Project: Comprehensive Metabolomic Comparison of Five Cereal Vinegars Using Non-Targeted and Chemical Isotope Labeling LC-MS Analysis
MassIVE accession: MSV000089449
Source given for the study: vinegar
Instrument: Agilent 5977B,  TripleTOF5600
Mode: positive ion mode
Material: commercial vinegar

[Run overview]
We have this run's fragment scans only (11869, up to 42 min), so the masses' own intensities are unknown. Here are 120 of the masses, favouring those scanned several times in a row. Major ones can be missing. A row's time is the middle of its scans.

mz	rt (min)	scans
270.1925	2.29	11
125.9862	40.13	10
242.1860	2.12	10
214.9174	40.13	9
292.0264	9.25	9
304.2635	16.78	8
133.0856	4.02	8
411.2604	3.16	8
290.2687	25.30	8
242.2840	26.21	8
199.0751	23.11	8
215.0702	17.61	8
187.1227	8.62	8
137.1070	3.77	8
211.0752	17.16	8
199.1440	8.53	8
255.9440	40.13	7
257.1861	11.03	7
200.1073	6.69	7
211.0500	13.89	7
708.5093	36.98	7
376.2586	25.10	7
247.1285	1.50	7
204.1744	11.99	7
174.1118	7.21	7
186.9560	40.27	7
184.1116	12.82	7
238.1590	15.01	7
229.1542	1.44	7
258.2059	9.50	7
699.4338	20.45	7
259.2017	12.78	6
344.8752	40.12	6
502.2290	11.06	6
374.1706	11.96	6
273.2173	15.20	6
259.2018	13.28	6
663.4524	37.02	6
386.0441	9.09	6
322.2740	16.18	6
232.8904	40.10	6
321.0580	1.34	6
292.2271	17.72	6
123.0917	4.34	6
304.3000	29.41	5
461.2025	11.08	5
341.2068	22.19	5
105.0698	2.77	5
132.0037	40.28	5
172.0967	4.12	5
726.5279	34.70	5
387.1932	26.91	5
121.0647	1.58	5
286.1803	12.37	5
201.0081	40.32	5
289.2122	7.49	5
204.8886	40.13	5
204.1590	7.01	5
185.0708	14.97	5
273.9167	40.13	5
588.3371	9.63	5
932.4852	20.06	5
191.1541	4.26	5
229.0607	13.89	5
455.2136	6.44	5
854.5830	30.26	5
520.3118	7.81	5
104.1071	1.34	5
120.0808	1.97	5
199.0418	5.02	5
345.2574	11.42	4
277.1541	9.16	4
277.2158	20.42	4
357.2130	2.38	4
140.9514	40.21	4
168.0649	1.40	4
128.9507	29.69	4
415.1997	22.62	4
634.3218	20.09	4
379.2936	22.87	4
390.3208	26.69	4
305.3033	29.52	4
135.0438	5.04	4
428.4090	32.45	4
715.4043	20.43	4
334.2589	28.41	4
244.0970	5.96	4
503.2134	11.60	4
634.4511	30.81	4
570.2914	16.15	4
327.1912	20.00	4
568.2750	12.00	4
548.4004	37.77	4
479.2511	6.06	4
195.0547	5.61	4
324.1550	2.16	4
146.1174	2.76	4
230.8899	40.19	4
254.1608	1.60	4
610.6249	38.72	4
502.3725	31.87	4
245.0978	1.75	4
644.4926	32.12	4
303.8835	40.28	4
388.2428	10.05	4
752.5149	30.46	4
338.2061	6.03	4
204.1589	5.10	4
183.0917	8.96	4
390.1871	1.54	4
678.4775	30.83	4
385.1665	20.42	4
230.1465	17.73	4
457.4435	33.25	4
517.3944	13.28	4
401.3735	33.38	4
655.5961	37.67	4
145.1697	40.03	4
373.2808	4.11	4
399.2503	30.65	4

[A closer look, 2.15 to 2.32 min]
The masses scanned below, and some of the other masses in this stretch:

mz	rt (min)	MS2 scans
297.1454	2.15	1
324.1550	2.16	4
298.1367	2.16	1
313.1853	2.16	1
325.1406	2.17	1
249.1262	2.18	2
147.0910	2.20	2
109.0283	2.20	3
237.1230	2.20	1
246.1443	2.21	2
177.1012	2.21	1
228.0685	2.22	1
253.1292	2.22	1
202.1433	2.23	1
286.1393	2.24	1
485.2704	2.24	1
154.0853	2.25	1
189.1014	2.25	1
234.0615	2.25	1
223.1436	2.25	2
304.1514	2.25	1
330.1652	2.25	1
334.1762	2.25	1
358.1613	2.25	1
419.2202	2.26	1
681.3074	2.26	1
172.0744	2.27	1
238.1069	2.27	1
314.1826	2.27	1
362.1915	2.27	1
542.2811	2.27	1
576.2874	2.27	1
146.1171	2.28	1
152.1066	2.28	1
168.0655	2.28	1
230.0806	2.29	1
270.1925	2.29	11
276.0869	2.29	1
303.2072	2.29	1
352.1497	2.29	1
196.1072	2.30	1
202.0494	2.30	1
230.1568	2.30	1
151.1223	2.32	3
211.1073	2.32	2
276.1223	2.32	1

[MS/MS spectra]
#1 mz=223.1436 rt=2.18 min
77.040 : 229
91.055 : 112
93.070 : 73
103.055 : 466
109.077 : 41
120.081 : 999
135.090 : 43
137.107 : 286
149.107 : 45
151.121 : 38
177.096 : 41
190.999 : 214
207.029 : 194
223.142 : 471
Composition C12H19N2O2+; not identified further. Confidence 0.95.
Peaks:
77.040 = C6H5+
91.055 = C7H7+
93.070 = C7H9+
103.055 = C8H7+
109.077 = C6H9N2+
120.081 = C8H10N+
137.107 = C8H13N2+ (C4H6O2 lost)
149.107 = C9H13N2+ (C3H6O2 lost)
223.142 = C12H19N2O2+ (precursor)

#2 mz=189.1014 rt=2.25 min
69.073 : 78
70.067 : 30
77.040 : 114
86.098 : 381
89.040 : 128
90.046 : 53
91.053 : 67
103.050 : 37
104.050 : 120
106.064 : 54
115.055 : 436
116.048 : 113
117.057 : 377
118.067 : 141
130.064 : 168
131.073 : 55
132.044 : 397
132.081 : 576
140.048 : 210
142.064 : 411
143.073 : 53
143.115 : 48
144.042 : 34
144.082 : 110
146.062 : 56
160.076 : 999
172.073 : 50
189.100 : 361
Tentatively spiro[1H-indole-3,3'-pyrrolidine]-2-one, O=C1Nc2ccccc2C12CCNC2 or a related isomer (C11H12N2O, [M+H]+). Confidence 0.50.
Structure candidates for C11H12N2O [M+H]+, most likely first:
spiro[1H-indole-3,3'-pyrrolidine]-2-one, O=C1Nc2ccccc2C12CCNC2 0.16
none of these 0.84
Peaks:
77.040 = C6H5+
89.040 = C7H5+
104.050 = C7H6N+ (C4H7NO lost)
106.064 = C7H8N+ (C4H5NO lost)
115.055 = C9H7+ (C2H6N2O lost)
130.064 = C9H8N+ (C2H5NO lost)
132.044 = C8H6NO+ (C3H7N lost)
132.081 = C9H10N+ (C2H3NO lost)
142.064 = C10H8N+ (CH5NO lost)
144.082 = C10H10N+ (CH3NO lost)
160.076 = C10H10NO+ (CH3N lost)

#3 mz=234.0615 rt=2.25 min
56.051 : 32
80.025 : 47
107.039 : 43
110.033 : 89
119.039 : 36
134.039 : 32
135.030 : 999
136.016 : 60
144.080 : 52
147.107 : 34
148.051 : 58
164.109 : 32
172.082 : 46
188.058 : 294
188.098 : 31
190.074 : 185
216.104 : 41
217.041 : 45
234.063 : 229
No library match. Formula: undetermined.

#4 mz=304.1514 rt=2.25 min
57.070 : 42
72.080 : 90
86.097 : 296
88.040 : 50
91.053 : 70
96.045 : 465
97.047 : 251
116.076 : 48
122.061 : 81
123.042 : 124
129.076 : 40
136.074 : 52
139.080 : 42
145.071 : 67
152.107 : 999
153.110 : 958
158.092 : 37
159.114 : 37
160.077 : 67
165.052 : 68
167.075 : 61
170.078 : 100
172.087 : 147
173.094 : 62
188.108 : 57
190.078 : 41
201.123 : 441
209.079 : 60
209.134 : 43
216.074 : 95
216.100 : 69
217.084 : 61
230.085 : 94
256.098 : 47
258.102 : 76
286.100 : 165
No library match. Formula: undetermined. By mass alone: 122.061 C7H8NO+, 86.097 C5H12N+, 72.080 C4H10N+. Commonly read as 86.097 (leucine or isoleucine immonium), though other structures fit.

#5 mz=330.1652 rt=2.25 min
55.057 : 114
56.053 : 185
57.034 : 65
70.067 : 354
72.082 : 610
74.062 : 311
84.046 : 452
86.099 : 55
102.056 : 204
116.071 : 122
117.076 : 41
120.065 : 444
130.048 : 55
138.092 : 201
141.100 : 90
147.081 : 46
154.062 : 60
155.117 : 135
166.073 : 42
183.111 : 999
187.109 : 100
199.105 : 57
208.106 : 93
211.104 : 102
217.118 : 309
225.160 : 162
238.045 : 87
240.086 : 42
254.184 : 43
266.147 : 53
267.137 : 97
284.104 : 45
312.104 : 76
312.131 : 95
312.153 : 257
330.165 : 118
Composition C14H24N3O6+; not identified further.

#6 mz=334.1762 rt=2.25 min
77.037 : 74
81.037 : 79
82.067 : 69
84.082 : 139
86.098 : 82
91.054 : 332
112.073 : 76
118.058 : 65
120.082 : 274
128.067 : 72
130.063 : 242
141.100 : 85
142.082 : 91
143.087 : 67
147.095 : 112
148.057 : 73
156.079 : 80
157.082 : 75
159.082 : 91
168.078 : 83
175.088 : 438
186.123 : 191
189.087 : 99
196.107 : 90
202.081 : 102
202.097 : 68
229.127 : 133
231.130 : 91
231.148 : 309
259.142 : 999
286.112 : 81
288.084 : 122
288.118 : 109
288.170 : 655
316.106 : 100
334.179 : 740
Best ion formula, uncertain: C17H24N3O4+. Confidence 0.57.
Peaks:
84.082 = C5H10N+
91.054 = C7H7+
120.082 = C8H10N+
143.087 = C11H11+
159.082 = C11H11O+
175.088 = C10H11N2O+
186.123 = C8H16N3O2+
189.087 = C7H13N2O4+
196.107 = C9H14N3O2+
202.081 = C7H12N3O4+
202.097 = C11H12N3O+
231.148 = C14H19N2O+
288.170 = C16H22N3O2+ (CH2O2 lost)
334.179 = C17H24N3O4+ (precursor)

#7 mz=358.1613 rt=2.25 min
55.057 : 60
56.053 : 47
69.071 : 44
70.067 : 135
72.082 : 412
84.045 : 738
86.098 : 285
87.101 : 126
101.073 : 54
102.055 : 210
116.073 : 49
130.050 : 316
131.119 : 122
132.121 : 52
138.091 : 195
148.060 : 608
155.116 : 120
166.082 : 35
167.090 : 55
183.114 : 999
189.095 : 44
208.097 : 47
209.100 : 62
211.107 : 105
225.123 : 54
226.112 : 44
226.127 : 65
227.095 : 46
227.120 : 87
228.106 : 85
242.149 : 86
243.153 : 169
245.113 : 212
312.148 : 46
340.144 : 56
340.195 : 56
C15H24N3O7+; most likely C15H23N3O7 as [M+H]+. No structure assigned. Confidence 0.82.
Peaks:
69.071 = C5H9+
84.045 = C4H6NO+
86.098 = C5H12N+
102.055 = C4H8NO2+
130.050 = C5H8NO3+
131.119 = C6H15N2O+
138.091 = C8H12NO+
148.060 = C5H10NO4+
183.114 = C9H15N2O2+
208.097 = C11H14NO3+
211.107 = C10H15N2O3+
225.123 = C11H17N2O3+
242.149 = C11H20N3O3+
245.113 = C10H17N2O5+

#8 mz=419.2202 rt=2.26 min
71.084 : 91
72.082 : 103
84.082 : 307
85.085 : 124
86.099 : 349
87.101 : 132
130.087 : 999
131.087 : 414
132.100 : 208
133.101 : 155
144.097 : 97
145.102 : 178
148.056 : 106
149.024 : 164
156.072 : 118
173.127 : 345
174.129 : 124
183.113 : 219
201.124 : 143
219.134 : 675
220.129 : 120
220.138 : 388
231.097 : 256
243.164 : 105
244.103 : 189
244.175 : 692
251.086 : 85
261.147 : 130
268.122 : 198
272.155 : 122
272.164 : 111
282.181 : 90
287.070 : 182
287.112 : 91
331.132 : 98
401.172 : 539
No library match. Formula: undetermined. By mass alone: 145.102 C11H13+, 133.101 C10H13+, 130.087 C6H12NO2+, 84.082 C5H10N+. Commonly read as 84.082 (lysine or pipecolate immonium), though other structures fit.

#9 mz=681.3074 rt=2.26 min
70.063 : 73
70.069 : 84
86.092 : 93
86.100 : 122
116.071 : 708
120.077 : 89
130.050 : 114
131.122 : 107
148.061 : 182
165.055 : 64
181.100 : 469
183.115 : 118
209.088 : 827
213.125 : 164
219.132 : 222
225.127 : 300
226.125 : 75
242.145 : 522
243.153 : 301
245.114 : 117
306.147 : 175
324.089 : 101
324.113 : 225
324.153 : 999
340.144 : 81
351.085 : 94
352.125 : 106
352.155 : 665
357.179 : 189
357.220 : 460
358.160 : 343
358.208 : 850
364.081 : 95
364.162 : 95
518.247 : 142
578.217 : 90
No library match. Formula: undetermined. By mass alone: 130.050 C5H8NO3+, 116.071 C5H10NO2+.

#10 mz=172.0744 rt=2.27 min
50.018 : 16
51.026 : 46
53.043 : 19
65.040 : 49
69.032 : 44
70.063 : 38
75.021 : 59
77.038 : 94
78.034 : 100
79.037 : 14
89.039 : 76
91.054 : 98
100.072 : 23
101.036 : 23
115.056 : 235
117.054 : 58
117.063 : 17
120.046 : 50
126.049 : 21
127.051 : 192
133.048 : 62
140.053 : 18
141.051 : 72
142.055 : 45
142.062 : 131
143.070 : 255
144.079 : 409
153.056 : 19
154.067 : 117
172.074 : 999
Elutes with scan 2, and together they fit one molecule, C11H12N2O, as [M+H]+ there and [M+H-NH3]+ here. Going by this scan only: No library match. Formula: undetermined. By mass alone: 117.054 C5H9O3+, 89.039 C7H5+, 78.034 C5H4N+, 77.038 C6H5+.

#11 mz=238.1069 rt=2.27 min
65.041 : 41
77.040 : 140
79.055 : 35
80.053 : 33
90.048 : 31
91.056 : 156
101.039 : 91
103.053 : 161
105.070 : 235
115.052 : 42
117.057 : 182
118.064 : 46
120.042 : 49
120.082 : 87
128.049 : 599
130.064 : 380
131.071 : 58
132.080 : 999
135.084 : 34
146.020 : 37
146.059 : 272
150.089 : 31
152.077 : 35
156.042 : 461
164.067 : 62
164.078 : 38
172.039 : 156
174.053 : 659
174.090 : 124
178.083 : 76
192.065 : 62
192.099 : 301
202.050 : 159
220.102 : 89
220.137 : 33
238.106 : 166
C12H16NO4+; most likely C12H15NO4 as [M+H]+. No structure assigned. Confidence 0.81.
Peaks:
101.039 = C8H5+
103.053 = C8H7+
105.070 = C8H9+
118.064 = C8H8N+
120.082 = C8H10N+
128.049 = C9H6N+
130.064 = C9H8N+
131.071 = C6H11O3+
132.080 = C9H10N+
146.059 = C9H8NO+ (C3H8O3 lost)
172.039 = C10H6NO2+
192.065 = C10H10NO3+ (C2H6O lost)
238.106 = C12H16NO4+ (precursor)

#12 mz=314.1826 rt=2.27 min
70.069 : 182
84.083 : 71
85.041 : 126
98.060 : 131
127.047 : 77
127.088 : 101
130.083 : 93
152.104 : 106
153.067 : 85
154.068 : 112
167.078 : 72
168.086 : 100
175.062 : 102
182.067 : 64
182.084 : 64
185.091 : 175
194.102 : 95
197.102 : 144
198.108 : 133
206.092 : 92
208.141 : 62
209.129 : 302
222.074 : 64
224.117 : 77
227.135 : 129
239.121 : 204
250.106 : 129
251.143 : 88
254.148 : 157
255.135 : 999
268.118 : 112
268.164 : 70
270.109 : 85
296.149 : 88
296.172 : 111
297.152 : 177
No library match. Formula candidates: C13H24N5O4+ 0.24. Precursor loses H2O to 296.172. By mass alone: 85.041 C3H5N2O+.

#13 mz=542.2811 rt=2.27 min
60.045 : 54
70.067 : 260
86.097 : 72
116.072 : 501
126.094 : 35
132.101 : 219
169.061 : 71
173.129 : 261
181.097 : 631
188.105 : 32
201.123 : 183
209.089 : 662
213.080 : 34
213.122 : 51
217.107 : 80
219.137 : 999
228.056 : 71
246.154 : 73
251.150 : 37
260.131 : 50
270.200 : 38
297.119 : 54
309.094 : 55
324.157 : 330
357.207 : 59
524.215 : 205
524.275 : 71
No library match. Formula: undetermined. By mass alone: 86.097 C5H12N+, 60.045 C2H6NO+.

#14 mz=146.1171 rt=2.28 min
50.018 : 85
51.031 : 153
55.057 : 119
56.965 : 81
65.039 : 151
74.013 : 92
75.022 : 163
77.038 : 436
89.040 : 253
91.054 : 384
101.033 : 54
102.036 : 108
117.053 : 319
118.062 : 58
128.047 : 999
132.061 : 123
Best ion formula, uncertain: C7H16NO2+. This scan alone may not settle the call. Much of the strong signal is not assigned to this ion.

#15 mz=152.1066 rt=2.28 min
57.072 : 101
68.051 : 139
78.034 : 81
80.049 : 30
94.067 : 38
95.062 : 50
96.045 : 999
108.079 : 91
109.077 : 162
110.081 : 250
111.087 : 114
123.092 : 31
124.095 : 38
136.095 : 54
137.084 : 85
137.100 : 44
C9H14NO+; most likely C9H13NO as [M+H]+. No structure assigned. This scan alone may not settle the call. Confidence 0.77.
Peaks:
78.034 = C5H4N+ (C4H10O lost)
96.045 = C5H6NO+ (C4H8 lost)

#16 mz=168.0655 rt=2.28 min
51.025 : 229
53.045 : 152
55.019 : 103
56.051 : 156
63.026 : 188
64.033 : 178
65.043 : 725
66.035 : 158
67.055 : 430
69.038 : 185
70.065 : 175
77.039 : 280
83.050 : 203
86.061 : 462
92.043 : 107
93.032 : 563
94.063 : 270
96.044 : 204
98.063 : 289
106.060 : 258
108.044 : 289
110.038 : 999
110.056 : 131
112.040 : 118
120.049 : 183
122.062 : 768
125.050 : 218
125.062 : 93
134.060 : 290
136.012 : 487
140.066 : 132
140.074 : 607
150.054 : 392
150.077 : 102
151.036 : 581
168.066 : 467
C8H10NO3+; most likely C8H9NO3 as [M+H]+. No structure assigned.

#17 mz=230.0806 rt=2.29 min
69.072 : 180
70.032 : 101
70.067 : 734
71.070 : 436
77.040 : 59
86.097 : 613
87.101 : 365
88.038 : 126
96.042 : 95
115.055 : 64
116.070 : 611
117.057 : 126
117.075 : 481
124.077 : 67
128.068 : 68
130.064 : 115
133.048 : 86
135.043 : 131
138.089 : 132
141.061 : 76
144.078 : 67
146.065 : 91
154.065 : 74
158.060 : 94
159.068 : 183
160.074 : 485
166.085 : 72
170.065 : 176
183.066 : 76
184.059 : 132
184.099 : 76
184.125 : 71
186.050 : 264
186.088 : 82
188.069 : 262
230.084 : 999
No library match. Formula: undetermined. By mass alone: 115.055 C9H7+, 86.097 C5H12N+. Commonly read as 86.097 (leucine or isoleucine immonium), though other structures fit.

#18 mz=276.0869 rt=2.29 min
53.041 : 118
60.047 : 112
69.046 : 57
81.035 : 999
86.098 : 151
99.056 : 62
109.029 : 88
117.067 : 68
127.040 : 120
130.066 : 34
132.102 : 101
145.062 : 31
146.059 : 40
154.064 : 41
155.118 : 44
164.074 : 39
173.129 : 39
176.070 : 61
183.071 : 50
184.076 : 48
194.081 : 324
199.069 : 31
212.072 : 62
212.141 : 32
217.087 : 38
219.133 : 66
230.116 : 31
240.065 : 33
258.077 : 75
C14H14NO5+; most likely C14H13NO5 as [M+H]+. No structure assigned. Much of the strong signal is not assigned to this ion.

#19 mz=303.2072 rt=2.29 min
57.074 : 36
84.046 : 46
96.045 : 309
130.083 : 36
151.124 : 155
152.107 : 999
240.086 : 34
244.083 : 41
The ion at 152.107 would be the monomer if this is a proton-bound dimer. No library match. Formula candidates: C18H27N2O2+ 0.26. By mass alone: 151.124 C9H15N2+.

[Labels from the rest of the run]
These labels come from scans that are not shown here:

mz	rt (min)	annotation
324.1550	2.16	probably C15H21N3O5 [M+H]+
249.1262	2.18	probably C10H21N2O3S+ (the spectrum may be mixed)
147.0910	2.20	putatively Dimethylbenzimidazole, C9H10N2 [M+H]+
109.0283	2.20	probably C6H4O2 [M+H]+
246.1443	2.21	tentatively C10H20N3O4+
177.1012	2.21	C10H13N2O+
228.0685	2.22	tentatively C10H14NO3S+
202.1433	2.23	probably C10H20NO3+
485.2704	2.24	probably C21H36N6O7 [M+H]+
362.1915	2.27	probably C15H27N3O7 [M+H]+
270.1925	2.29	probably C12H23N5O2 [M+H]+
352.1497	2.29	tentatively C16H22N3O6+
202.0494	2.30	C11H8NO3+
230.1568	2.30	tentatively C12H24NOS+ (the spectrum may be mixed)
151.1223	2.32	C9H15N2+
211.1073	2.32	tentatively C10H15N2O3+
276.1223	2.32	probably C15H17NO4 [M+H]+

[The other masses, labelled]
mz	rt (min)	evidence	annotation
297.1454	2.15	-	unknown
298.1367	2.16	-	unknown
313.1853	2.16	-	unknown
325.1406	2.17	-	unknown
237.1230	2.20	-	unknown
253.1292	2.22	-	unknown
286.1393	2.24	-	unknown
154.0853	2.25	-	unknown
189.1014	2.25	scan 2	tentatively spiro[1H-indole-3,3'-pyrrolidine]-2-one or an isomer, C11H12N2O [M+H]+
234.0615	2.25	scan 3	unknown
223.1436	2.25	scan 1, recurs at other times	C12H19N2O2+ (perhaps background, or a peak's tail)
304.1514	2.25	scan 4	unknown
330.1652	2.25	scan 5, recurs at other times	probably C14H24N3O6+ (perhaps background, or a peak's tail)
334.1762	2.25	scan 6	tentatively C17H24N3O4+
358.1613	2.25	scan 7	probably C15H23N3O7 [M+H]+
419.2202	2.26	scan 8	unknown
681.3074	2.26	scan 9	unknown
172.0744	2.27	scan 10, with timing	probably [M+H-NH3]+ of the molecule that gives 189.1014 (tentatively spiro[1H-indole-3,3'-pyrrolidine]-2-one or an isomer)
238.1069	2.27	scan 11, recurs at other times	probably C12H15NO4 [M+H]+ (perhaps background, or a peak's tail)
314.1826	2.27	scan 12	unknown
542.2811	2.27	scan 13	unknown
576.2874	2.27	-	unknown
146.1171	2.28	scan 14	tentatively C7H16NO2+ (the spectrum may be mixed)
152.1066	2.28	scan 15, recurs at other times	probably C9H13NO [M+H]+ (perhaps background, or a peak's tail)
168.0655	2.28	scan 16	probably C8H9NO3 [M+H]+
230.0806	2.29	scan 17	unknown
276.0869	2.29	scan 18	probably C14H13NO5 [M+H]+ (the spectrum may be mixed)
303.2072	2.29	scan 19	unknown
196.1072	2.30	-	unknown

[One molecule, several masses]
- At 2.25 min, 2 masses probably come from one molecule, tentatively spiro[1H-indole-3,3'-pyrrolidine]-2-one or an isomer (C11H12N2O): 189.1014 [M+H]+ and 172.0744 [M+H-NH3]+.